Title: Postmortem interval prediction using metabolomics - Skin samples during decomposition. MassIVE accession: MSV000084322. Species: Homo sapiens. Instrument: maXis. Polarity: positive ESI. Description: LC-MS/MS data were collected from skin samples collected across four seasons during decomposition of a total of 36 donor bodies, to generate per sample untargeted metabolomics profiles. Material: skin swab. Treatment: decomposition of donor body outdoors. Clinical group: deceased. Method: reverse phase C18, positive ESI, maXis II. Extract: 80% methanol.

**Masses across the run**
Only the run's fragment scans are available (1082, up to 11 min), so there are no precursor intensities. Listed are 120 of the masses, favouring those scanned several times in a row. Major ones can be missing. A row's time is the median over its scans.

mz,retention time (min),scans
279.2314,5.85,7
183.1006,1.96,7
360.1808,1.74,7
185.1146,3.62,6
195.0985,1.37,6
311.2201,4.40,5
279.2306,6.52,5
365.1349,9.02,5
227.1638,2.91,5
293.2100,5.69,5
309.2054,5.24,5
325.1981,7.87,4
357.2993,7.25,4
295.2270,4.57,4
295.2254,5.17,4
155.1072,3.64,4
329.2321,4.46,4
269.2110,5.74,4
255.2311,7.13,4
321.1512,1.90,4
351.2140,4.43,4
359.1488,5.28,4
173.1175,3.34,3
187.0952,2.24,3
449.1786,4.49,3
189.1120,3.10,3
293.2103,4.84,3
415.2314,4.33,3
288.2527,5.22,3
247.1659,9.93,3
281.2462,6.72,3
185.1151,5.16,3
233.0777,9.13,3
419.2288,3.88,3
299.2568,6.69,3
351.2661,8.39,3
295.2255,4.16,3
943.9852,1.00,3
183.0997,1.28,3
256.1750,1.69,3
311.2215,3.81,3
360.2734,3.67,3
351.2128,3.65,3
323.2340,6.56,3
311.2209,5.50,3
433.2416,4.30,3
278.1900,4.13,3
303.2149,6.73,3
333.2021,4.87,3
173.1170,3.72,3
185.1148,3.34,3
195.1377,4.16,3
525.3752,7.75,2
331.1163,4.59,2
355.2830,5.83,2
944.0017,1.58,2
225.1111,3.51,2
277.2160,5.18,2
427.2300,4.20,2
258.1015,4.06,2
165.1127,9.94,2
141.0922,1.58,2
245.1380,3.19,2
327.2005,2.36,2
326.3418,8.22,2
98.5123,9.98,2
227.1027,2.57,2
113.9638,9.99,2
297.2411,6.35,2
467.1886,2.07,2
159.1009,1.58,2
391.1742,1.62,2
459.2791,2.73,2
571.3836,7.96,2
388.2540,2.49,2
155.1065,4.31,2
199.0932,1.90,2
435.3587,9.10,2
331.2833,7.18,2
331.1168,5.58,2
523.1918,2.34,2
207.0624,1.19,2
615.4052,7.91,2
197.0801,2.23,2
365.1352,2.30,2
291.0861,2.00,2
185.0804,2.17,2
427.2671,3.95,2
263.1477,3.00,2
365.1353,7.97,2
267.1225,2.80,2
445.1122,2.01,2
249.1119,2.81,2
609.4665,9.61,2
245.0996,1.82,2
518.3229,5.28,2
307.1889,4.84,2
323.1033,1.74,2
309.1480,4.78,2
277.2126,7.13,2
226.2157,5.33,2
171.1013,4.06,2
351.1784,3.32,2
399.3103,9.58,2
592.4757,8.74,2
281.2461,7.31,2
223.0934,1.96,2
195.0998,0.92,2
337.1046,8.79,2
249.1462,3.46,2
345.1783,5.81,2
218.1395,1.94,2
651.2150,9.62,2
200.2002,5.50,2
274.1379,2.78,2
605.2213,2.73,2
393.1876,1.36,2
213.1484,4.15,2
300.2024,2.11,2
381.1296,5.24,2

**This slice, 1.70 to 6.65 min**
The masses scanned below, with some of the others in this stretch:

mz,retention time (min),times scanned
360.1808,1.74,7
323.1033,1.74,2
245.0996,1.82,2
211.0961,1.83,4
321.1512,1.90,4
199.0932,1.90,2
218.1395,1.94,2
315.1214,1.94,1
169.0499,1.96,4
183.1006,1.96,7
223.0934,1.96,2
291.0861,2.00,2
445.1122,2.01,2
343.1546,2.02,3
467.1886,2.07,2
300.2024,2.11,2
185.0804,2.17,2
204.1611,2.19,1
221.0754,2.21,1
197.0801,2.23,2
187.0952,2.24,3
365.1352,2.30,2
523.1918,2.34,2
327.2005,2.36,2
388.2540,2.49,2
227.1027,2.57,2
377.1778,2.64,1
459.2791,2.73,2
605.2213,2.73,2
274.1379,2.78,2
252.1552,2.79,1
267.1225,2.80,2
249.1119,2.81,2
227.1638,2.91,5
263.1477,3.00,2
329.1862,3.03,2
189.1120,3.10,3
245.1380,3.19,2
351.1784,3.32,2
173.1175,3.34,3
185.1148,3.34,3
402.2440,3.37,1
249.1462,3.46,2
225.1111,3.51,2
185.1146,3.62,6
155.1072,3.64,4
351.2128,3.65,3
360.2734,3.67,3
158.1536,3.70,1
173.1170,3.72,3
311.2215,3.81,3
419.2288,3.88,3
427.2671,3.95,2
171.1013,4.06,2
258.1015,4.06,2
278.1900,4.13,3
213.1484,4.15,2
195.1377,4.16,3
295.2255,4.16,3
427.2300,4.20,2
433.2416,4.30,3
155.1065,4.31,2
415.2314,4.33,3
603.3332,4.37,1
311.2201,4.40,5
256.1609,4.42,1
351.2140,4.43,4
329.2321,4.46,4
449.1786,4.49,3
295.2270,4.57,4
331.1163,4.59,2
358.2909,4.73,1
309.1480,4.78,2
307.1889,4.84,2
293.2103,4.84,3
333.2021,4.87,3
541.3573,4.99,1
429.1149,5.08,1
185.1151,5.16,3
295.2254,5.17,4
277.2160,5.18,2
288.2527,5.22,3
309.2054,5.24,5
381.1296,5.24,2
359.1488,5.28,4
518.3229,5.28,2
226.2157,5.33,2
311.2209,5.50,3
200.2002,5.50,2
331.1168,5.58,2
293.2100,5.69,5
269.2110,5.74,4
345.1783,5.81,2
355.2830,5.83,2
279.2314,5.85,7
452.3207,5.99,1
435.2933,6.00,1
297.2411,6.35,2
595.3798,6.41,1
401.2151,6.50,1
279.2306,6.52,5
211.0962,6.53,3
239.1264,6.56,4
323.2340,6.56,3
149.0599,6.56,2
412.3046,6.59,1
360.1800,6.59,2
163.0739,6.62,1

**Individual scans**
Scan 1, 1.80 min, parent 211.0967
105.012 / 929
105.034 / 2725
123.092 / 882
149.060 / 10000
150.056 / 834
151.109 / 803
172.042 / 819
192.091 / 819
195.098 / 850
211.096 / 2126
[M+H]+ of C11H14O4, probably 2-(2-Hydroxyethoxy)ethyl benzoate, O=C(OCCOCCO)c1ccccc1.
Structure candidates for C11H14O4 [M+H]+, most likely first: 2-(2-Hydroxyethoxy)ethyl benzoate, O=C(OCCOCCO)c1ccccc1 (0.70) | none of these (0.30)
Peak formulas, by exact mass: 105.034: C7H5O+ benzoyl | 149.060: C9H9O2+ loss of C2H6O2 | 211.096: C11H15O4+ (precursor)

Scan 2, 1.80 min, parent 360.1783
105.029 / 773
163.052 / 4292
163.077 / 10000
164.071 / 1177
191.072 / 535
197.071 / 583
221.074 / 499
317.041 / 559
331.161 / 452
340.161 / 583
Ion formula probably C20H26NO5+. This scan alone may not settle the call.
Structure candidates for C20H22O5 [M+NH4]+, most likely first: Di(propylene glycol) dibenzoate, CC(COCC(C)OC(=O)c1ccccc1)OC(=O)c1ccccc1 (0.24) | none of these (0.76)
Peak formulas, by exact mass: 163.077: C10H11O2+ loss of C10H15NO3 | 164.071: C9H10NO2+ loss of C11H16O3

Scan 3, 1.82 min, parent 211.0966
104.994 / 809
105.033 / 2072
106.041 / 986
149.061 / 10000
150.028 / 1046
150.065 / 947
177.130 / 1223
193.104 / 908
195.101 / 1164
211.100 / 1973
[M+H]+ of C11H14O4, probably 2-(2-Hydroxyethoxy)ethyl benzoate, O=C(OCCOCCO)c1ccccc1. Class: Benzene and substituted derivatives. This scan alone may not settle the call.
Structure candidates for C11H14O4 [M+H]+, most likely first: 2-(2-Hydroxyethoxy)ethyl benzoate, O=C(OCCOCCO)c1ccccc1 (0.71) | none of these (0.29)
Peak formulas, by exact mass: 105.033: C7H5O+ benzoyl | 149.061: C9H9O2+ loss of C2H6O2

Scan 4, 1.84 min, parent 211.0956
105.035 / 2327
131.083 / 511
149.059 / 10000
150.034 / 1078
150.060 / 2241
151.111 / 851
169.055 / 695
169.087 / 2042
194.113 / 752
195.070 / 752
[M+H]+ of C11H14O4, probably 2-(2-Hydroxyethoxy)ethyl benzoate, O=C(OCCOCCO)c1ccccc1. This scan alone may not settle the call.
Structure candidates for C11H14O4 [M+H]+, most likely first: 2-(2-Hydroxyethoxy)ethyl benzoate, O=C(OCCOCCO)c1ccccc1 (0.71) | none of these (0.29)
Peak formulas, by exact mass: 105.035: C7H5O+ benzoyl | 149.059: C9H9O2+ loss of C2H6O2 | 169.087: C9H13O3+ loss of C2H2O

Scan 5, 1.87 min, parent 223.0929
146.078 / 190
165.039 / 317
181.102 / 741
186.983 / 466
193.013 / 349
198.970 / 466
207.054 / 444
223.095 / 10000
Ion formula probably C10H16NaO4+. This scan alone may not settle the call.

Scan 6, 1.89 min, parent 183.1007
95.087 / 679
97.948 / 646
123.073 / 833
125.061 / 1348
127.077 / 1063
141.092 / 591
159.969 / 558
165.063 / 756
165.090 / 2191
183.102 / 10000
Likely formula C10H14O3 ([M+H]+, ion C10H15O3+).
Structure candidates for C10H14O3 [M+H]+, most likely first: 5-[(4S)-2,2-dimethyl-1,3-dioxolan-4-yl]penta-2,4-dienal, CC1(C)OCC(C=CC=CC=O)O1 (0.10) | 2-(2-oxopropyl)-3-propan-2-yl-2H-furan-5-one, CC(=O)CC1OC(=O)C=C1C(C)C (0.07) | 2-(2-methyl-4-oxopentan-2-yl)-2H-furan-5-one, CC(=O)CC(C)(C)C1C=CC(=O)O1 (0.06) | UNII-14V1A0283O, CC(=O)CCC1=CC(=O)OC1(C)C (0.05) | none of these (0.72)
Peak formulas, by exact mass: 95.087: C7H11+ loss of C3H4O3 | 125.061: C7H9O2+ loss of C3H6O | 127.077: C7H11O2+ loss of C3H4O | 141.092: C8H13O2+ loss of C2H2O | 165.090: C10H13O2+ loss of H2O | 183.102: C10H15O3+ (precursor)

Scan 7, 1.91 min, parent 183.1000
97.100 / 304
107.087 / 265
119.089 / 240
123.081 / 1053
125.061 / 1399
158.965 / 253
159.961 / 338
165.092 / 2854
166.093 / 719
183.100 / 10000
Likely formula C10H14O3 ([M+H]+, ion C10H15O3+). This scan alone may not settle the call.
Peak formulas, by exact mass: 97.100: C7H13+ loss of C3H2O3 | 107.087: C8H11+ loss of C2H4O3 | 123.081: C8H11O+ loss of C2H4O2 | 125.061: C7H9O2+ loss of C3H6O | 165.092: C10H13O2+ loss of H2O | 183.100: C10H15O3+ (precursor)

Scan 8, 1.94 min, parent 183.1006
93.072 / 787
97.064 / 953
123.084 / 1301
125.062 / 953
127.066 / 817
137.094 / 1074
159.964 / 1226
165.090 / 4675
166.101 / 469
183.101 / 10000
Likely formula C10H14O3 ([M+H]+, ion C10H15O3+).

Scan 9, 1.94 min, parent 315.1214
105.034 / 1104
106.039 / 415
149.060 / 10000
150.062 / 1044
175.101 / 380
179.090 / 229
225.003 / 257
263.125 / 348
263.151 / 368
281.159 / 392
[M+H]+ of C18H18O5, probably Diethylene glycol dibenzoate, O=C(OCCOCCOC(=O)c1ccccc1)c1ccccc1.
Structure candidates for C18H18O5 [M+H]+, most likely first: Diethylene glycol dibenzoate, O=C(OCCOCCOC(=O)c1ccccc1)c1ccccc1 (0.83) | none of these (0.17)
Peak formulas, by exact mass: 105.034: C7H5O+ benzoyl | 149.060: C9H9O2+ loss of C9H10O3

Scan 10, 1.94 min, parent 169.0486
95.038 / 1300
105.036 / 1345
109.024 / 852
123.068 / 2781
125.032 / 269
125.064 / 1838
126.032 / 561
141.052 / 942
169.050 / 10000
Ion formula probably C8H9O4+. This scan alone may not settle the call.

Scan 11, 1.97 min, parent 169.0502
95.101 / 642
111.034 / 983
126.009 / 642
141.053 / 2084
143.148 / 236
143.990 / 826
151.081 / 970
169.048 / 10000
Ion formula C8H9O4+; adduct and structure open. This scan alone may not settle the call.

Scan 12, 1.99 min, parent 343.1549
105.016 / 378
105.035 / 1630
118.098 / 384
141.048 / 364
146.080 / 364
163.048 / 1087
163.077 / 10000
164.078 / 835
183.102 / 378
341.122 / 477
[M+H]+ of C20H22O5, probably Di(propylene glycol) dibenzoate, CC(COCC(C)OC(=O)c1ccccc1)OC(=O)c1ccccc1. This scan alone may not settle the call.
Structure candidates for C20H22O5 [M+H]+, most likely first: Di(propylene glycol) dibenzoate, CC(COCC(C)OC(=O)c1ccccc1)OC(=O)c1ccccc1 (0.72) | 2-(2-benzoyloxypropoxy)propyl benzoate, CC(COC(=O)c1ccccc1)OCC(C)OC(=O)c1ccccc1 (0.12) | 2-(1-benzoyloxypropan-2-yloxy)propyl benzoate, CC(COC(=O)c1ccccc1)OC(C)COC(=O)c1ccccc1 (0.03) | none of these (0.13)
Peak formulas, by exact mass: 105.035: C7H5O+ benzoyl | 163.077: C10H11O2+ loss of C10H12O3

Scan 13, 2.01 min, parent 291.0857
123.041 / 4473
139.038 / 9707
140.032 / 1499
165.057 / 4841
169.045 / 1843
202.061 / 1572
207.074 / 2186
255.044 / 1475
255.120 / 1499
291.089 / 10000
Likely formula C15H14O6 ([M+H]+, ion C15H15O6+).

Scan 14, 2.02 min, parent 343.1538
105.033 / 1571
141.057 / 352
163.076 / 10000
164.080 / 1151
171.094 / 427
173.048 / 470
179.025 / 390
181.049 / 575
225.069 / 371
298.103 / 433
Likely Di(propylene glycol) dibenzoate, CC(COCC(C)OC(=O)c1ccccc1)OC(=O)c1ccccc1 or a close isomer (C20H22O5, [M+H]+). This scan alone may not settle the call.
Structure candidates for C20H22O5 [M+H]+, most likely first: Di(propylene glycol) dibenzoate, CC(COCC(C)OC(=O)c1ccccc1)OC(=O)c1ccccc1 (0.35) | 2-(2-benzoyloxypropoxy)propyl benzoate, CC(COC(=O)c1ccccc1)OCC(C)OC(=O)c1ccccc1 (0.03) | none of these (0.62)
Peak formulas, by exact mass: 105.033: C7H5O+ | 163.076: C10H11O2+ loss of C10H12O3 | 181.049: C9H9O4+ loss of C11H14O

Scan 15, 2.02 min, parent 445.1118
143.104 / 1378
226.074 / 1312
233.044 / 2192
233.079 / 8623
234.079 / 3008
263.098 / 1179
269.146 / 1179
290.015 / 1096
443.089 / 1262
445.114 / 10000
[M+Na]+ of C20H22O10; a weak lead is Oc1ccc(C2Oc3cc(OC4OCC(O)C(O)C4O)cc(O)c3CC2O)cc1O or something close to it. This ion alone may not settle the call.

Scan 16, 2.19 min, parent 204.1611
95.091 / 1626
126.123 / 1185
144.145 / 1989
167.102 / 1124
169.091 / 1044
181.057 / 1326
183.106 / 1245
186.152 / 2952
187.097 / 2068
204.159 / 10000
Ion formula probably C10H22NO3+. This scan alone may not settle the call.

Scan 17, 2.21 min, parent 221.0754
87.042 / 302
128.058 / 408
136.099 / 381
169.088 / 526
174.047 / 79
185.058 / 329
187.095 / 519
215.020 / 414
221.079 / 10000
Ion formula probably C10H14NaO4+. This ion alone may not settle the call.

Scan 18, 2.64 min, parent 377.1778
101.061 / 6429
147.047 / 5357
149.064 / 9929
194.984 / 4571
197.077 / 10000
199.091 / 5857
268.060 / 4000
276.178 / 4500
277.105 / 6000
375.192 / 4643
No annotation.

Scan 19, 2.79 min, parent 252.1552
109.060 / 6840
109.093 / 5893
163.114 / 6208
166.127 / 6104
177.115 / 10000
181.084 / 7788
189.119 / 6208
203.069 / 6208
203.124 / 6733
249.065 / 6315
Ion formula C12H23NNaO3+; adduct and structure open. This ion alone may not settle the call.

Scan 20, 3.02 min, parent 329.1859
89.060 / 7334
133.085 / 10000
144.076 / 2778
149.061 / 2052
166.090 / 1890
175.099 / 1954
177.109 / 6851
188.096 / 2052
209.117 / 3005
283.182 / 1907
Mass differences fit CH2O2 to 283.182. Low-mass fragments fit 89.060 C4H9O2+. Possible markers: 89.060 (polyethylene glycol unit).

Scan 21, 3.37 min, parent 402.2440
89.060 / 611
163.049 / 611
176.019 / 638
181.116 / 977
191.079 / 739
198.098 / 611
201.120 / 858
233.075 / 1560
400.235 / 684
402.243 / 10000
Low-mass fragments fit 89.060 C4H9O2+. Possible markers: 89.060 (polyethylene glycol unit).

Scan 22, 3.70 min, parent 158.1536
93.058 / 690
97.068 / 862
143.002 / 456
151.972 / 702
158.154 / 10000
Ion formula probably C9H20NO+.

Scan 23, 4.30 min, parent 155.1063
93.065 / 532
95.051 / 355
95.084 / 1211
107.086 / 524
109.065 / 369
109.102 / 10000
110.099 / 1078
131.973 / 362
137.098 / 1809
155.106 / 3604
Likely formula C9H14O2 ([M+H]+, ion C9H15O2+).
Structure candidates for C9H14O2 [M+H]+, most likely first: 2-nonen-4-olide, CCCCCC1C=CC(=O)O1 (0.43) | 2-butan-2-yl-2,3-dihydropyran-6-one, CCC(C)C1CC=CC(=O)O1 (0.05) | 2-butyl-3-methyl-2H-furan-5-one, CCCCC1OC(=O)C=C1C (0.03) | none of these (0.49)
Peak formulas, by exact mass: 95.084: C7H11+ loss of C2H4O2 | 107.086: C8H11+ loss of CH4O2 | 109.102: C8H13+ loss of CH2O2 | 137.098: C9H13O+ loss of H2O | 155.106: C9H15O2+ (precursor)

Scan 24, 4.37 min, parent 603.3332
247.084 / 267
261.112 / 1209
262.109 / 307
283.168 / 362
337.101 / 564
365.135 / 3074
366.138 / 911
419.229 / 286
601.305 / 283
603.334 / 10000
Ion formula probably C30H51O12+. The call may need more than this one scan.

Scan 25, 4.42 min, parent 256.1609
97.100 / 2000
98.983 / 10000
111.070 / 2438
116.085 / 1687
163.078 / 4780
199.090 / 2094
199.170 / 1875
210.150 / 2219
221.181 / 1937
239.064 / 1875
Low-mass fragments fit 97.100 C7H13+.

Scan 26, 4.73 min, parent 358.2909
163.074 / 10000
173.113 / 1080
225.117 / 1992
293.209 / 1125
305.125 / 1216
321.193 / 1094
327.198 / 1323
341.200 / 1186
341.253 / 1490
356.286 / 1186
Not annotated.

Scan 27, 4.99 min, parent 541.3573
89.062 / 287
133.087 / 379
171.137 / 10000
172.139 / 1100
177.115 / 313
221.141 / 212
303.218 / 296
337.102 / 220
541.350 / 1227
Tentatively CCCCCCCC(=O)OCCOCCOCCOCCOCCOCCOCCOCCOCCO (C26H52O11, [M+H]+).
Structure candidates for C26H52O11 [M+H]+, most likely first: CCCCCCCC(=O)OCCOCCOCCOCCOCCOCCOCCOCCOCCO (0.52) | CCCCC(CC)C(=O)OCCOCCOCCOCCOCCOCCOCCOCCOCCO (0.14) | none of these (0.34)
Peak formulas, by exact mass: 171.137: C10H19O2+

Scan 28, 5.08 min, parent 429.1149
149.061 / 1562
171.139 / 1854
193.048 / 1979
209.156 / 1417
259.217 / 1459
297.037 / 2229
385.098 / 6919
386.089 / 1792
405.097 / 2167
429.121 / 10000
Ion formula probably C22H21O9+. This scan alone may not settle the call. Some main peaks are unassigned, so the spectrum may be mixed.

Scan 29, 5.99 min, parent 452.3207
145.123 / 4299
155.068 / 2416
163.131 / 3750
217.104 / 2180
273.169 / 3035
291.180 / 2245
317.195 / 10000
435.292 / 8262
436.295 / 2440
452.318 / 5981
Ion formula probably C22H46NO8+. This ion alone may not settle the call. Some main peaks are unassigned, so the spectrum may be mixed.

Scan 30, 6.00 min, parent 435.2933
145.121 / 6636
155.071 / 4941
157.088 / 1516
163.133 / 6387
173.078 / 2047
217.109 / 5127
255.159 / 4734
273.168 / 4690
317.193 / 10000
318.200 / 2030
[M+H]+ of Bis[2-(2-butoxyethoxy)ethyl] hexandioate (C22H42O8); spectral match. CCCCOCCOCCOC(=O)CCCCC(=O)OCCOCCOCCCC.
Peak formulas, by exact mass: 145.121: C8H17O2+ | 155.071: C8H11O3+ | 157.088: C8H13O3+ | 163.133: C8H19O3+ | 217.109: C10H17O5+ | 273.168: C14H25O5+ loss of C8H18O3 | 317.193: C16H29O6+ loss of C6H14O2

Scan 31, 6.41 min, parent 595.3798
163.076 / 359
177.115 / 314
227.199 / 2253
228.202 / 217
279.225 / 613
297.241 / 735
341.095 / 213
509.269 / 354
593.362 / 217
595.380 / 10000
Ion formula probably C31H56NaO9+. This ion alone may not settle the call.
Peak formulas, by exact mass: 163.076: C10H11O2+ | 227.199: C14H27O2+ | 509.269: C25H42NaO9+ loss of C6H14 | 595.380: C31H56NaO9+ (precursor)

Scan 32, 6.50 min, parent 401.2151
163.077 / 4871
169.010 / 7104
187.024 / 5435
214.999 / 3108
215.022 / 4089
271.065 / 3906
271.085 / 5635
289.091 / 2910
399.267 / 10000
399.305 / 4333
Ion formula probably C20H33O8+. This scan alone may not settle the call. Some main peaks are unassigned, so the spectrum may be mixed.

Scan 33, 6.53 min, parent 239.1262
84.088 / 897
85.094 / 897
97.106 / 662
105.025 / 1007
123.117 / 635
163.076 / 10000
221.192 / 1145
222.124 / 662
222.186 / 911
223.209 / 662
Likely formula C13H18O4 ([M+H]+, ion C13H19O4+). Class: Benzene and substituted derivatives. This scan alone may not settle the call.
Peak formulas, by exact mass: 123.117: C9H15+ loss of C4H4O4 | 163.076: C10H11O2+ loss of C3H8O2

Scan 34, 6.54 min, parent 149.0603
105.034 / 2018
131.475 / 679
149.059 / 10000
Ion formula C9H9O2+; adduct and structure open. This scan alone may not settle the call.
Structure candidates, most likely first: Cinnamic acid, O=C(O)C=Cc1ccccc1 as [M+H]+ (0.19) | Vinyl benzoate, C=COC(=O)c1ccccc1 as [M+H]+ (0.07) | 2-Hydroxyethyl benzoate, O=C(OCCO)c1ccccc1 as [M+H-H2O]+ (0.04) | 2-phenyl-1,3-dioxolan-2-ol, OC1(c2ccccc2)OCCO1 as [M+H-H2O]+ (0.03) | none of these (0.67)
Peak formulas, by exact mass: 105.034: C7H5O+ loss of C2H4O | 149.059: C9H9O2+ (precursor)

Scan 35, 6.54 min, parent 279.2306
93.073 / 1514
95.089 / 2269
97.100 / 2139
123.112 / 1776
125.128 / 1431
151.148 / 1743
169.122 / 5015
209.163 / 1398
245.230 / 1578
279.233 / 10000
Ion formula C18H31O2+; adduct and structure open. This scan alone may not settle the call.

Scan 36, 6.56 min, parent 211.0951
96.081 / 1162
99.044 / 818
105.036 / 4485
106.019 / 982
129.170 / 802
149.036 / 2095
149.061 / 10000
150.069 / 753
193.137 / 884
[M+H]+ of C11H14O4, probably 2-(2-Hydroxyethoxy)ethyl benzoate, O=C(OCCOCCO)c1ccccc1. Class: Benzene and substituted derivatives. This scan alone may not settle the call.
Structure candidates for C11H14O4 [M+H]+, most likely first: 2-(2-Hydroxyethoxy)ethyl benzoate, O=C(OCCOCCO)c1ccccc1 (0.76) | none of these (0.24)
Peak formulas, by exact mass: 99.044: C5H7O2+ loss of C6H8O2 | 149.061: C9H9O2+ loss of C2H6O2

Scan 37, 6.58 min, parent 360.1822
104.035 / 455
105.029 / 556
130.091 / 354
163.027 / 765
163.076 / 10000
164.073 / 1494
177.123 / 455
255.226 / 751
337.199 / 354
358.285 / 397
Likely Di(propylene glycol) dibenzoate, CC(COCC(C)OC(=O)c1ccccc1)OC(=O)c1ccccc1 or a close isomer (C20H22O5, [M+NH4]+). Class: Benzene and substituted derivatives. This scan alone may not settle the call.
Structure candidates for C20H22O5 [M+NH4]+, most likely first: Di(propylene glycol) dibenzoate, CC(COCC(C)OC(=O)c1ccccc1)OC(=O)c1ccccc1 (0.46) | 2-(2-benzoyloxypropoxy)propyl benzoate, CC(COC(=O)c1ccccc1)OCC(C)OC(=O)c1ccccc1 (0.19) | 2-(1-benzoyloxypropan-2-yloxy)propyl benzoate, CC(COC(=O)c1ccccc1)OC(C)COC(=O)c1ccccc1 (0.09) | 3-(3-benzoyloxypropoxy)propyl benzoate, O=C(OCCCOCCCOC(=O)c1ccccc1)c1ccccc1 (0.08) | none of these (0.18)
Peak formulas, by exact mass: 163.076: C10H11O2+ loss of C10H15NO3

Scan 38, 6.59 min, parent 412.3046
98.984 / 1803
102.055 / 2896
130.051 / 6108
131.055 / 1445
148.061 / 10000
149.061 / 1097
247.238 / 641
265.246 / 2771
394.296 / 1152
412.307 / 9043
Likely formula C23H41NO5 ([M+H]+, ion C23H42NO5+). Class: Carboxylic acids and derivatives. This scan alone may not settle the call.
Peak formulas, by exact mass: 102.055: C4H8NO2+ | 130.051: C5H8NO3+ | 148.061: C5H10NO4+ | 394.296: C23H40NO4+ loss of H2O | 412.307: C23H42NO5+ (precursor)

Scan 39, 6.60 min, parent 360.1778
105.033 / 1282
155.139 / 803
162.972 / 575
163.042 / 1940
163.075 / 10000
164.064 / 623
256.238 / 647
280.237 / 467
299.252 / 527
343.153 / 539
Likely Di(propylene glycol) dibenzoate, CC(COCC(C)OC(=O)c1ccccc1)OC(=O)c1ccccc1 or a close isomer (C20H22O5, [M+NH4]+). Class: Benzene and substituted derivatives. This scan alone may not settle the call.
Structure candidates for C20H22O5 [M+NH4]+, most likely first: Di(propylene glycol) dibenzoate, CC(COCC(C)OC(=O)c1ccccc1)OC(=O)c1ccccc1 (0.46) | 2-(2-benzoyloxypropoxy)propyl benzoate, CC(COC(=O)c1ccccc1)OCC(C)OC(=O)c1ccccc1 (0.19) | 2-(1-benzoyloxypropan-2-yloxy)propyl benzoate, CC(COC(=O)c1ccccc1)OC(C)COC(=O)c1ccccc1 (0.09) | 3-(3-benzoyloxypropoxy)propyl benzoate, O=C(OCCCOCCCOC(=O)c1ccccc1)c1ccccc1 (0.08) | none of these (0.18)
Peak formulas, by exact mass: 105.033: C7H5O+ | 163.075: C10H11O2+ loss of C10H15NO3 | 343.153: C20H23O5+ loss of NH3

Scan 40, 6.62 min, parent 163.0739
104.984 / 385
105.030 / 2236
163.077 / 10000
Ion formula C10H11O2+; adduct and structure open. This scan alone may not settle the call.

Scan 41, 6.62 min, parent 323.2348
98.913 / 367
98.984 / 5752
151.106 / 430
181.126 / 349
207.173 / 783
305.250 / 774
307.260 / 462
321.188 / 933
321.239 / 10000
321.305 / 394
Ion formula C16H36O4P+; adduct and structure open. This scan alone may not settle the call. Some main peaks are unassigned, so the spectrum may be mixed.

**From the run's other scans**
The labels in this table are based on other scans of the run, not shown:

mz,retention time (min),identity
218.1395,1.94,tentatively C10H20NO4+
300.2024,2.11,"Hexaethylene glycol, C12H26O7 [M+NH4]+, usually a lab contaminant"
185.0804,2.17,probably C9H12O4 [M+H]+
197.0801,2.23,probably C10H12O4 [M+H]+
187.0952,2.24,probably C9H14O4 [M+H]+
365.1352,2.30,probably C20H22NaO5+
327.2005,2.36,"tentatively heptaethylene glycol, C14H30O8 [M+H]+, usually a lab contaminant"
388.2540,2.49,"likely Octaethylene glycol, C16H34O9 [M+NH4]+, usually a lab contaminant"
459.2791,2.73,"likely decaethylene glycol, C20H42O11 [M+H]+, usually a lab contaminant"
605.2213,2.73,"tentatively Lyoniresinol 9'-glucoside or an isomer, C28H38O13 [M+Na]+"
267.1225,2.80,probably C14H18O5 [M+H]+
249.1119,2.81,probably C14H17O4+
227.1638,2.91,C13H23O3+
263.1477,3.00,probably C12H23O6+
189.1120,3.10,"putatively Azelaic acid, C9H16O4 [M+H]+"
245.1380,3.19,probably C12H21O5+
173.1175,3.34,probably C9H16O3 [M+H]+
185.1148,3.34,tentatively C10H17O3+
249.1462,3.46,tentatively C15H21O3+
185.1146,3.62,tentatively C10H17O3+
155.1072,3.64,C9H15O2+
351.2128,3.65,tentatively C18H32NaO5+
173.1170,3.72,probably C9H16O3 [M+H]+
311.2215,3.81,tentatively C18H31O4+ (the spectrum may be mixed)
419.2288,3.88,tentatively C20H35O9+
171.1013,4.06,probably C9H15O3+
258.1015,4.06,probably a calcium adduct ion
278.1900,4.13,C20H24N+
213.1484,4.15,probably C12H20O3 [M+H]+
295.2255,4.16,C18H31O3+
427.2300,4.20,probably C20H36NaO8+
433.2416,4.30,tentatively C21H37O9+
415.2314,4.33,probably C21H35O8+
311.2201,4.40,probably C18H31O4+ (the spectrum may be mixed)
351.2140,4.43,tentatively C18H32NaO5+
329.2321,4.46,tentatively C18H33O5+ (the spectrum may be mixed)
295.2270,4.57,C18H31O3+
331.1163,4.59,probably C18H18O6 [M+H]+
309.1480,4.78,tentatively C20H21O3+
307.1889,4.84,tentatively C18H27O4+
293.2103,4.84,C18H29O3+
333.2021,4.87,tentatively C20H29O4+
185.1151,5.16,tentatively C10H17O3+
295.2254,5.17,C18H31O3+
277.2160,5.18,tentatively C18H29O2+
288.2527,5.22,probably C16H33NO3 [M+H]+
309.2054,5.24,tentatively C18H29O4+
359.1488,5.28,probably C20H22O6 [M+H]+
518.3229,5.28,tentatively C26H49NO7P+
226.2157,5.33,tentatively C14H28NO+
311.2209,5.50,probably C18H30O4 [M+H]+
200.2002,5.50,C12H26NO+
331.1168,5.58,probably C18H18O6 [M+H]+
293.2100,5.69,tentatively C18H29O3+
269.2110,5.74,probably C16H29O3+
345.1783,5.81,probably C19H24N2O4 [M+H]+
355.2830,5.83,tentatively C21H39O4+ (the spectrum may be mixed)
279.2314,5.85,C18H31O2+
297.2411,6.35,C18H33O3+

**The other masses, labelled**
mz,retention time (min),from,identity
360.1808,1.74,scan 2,tentatively C20H26NO5+
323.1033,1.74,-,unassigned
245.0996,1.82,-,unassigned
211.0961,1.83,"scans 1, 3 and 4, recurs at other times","likely 2-(2-Hydroxyethoxy)ethyl benzoate, C11H14O4 [M+H]+, usually a lab contaminant (perhaps background, or a peak's tail)"
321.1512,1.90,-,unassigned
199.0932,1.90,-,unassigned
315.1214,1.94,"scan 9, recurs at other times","likely Diethylene glycol dibenzoate, C18H18O5 [M+H]+, usually a lab contaminant (perhaps background, or a peak's tail)"
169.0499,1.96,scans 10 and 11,tentatively C8H9O4+
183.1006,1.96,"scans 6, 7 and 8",probably C10H14O3 [M+H]+
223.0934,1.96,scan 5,tentatively C10H16NaO4+
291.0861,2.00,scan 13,probably C15H14O6 [M+H]+
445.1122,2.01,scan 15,"tentatively Oc1ccc(C2Oc3cc(OC4OCC(O)C(O)C4O)cc(O)c3CC2O)cc1O or an isomer, C20H22O10 [M+Na]+"
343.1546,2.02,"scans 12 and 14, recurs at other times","likely Di(propylene glycol) dibenzoate, C20H22O5 [M+H]+, usually a lab contaminant (perhaps background, or a peak's tail)"
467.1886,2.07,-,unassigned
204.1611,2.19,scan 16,tentatively C10H22NO3+
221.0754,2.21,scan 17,tentatively C10H14NaO4+
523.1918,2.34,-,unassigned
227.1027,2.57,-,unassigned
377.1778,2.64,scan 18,unassigned
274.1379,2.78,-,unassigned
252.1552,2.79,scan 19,probably C12H23NNaO3+
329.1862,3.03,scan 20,unassigned
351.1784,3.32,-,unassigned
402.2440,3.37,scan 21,unassigned
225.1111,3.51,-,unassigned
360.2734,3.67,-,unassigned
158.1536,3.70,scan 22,tentatively C9H20NO+
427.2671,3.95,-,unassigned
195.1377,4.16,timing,probably [M+H-H2O]+ of the molecule that gives 213.1484 (C12H20O3)
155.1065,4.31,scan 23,probably C9H14O2 [M+H]+
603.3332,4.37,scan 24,tentatively C30H51O12+
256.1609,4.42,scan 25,unassigned
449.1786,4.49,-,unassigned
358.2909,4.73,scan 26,unassigned
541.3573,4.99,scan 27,"tentatively CCCCCCCC(=O)OCCOCCOCCOCCOCCOCCOCCOCCOCCO, C26H52O11 [M+H]+, usually a lab contaminant"
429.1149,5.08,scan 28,tentatively C22H21O9+ (the spectrum may be mixed)
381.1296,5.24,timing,probably [M+Na]+ of the molecule that gives 359.1488 (C20H22O6)
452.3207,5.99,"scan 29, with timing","probably [M+NH4]+ of the molecule that gives 435.2933 (putatively Bis[2-(2-butoxyethoxy)ethyl] hexandioate), usually a lab contaminant"
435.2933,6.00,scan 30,"putatively Bis[2-(2-butoxyethoxy)ethyl] hexandioate, C22H42O8 [M+H]+, usually a lab contaminant"
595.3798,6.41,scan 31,tentatively C31H56NaO9+
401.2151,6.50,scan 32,tentatively C20H33O8+ (the spectrum may be mixed)
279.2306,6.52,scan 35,probably C18H31O2+
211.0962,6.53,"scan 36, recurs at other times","likely 2-(2-Hydroxyethoxy)ethyl benzoate, C11H14O4 [M+H]+, usually a lab contaminant (perhaps background, or a peak's tail)"
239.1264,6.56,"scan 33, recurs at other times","probably C13H18O4 [M+H]+ (perhaps background, or a peak's tail)"
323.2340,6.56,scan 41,probably C16H36O4P+ (the spectrum may be mixed)
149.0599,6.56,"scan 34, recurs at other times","probably C9H9O2+ (perhaps background, or a peak's tail)"
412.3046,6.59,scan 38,probably C23H41NO5 [M+H]+
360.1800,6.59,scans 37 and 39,"likely Di(propylene glycol) dibenzoate or an isomer, C20H22O5 [M+NH4]+, usually a lab contaminant"
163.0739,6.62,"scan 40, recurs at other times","probably C10H11O2+ (perhaps background, or a peak's tail)"

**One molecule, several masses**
- At 4.15 min, 2 masses probably come from one molecule, C12H20O3: 213.1484 [M+H]+ and 195.1377 [M+H-H2O]+.
- At 5.28 min, 2 masses probably come from one molecule, C20H22O6: 359.1488 [M+H]+ and 381.1296 [M+Na]+.
- At 6.00 min, 2 masses probably come from one molecule, putatively Bis[2-(2-butoxyethoxy)ethyl] hexandioate (C22H42O8), usually a lab contaminant: 435.2933 [M+H]+ and 452.3207 [M+NH4]+.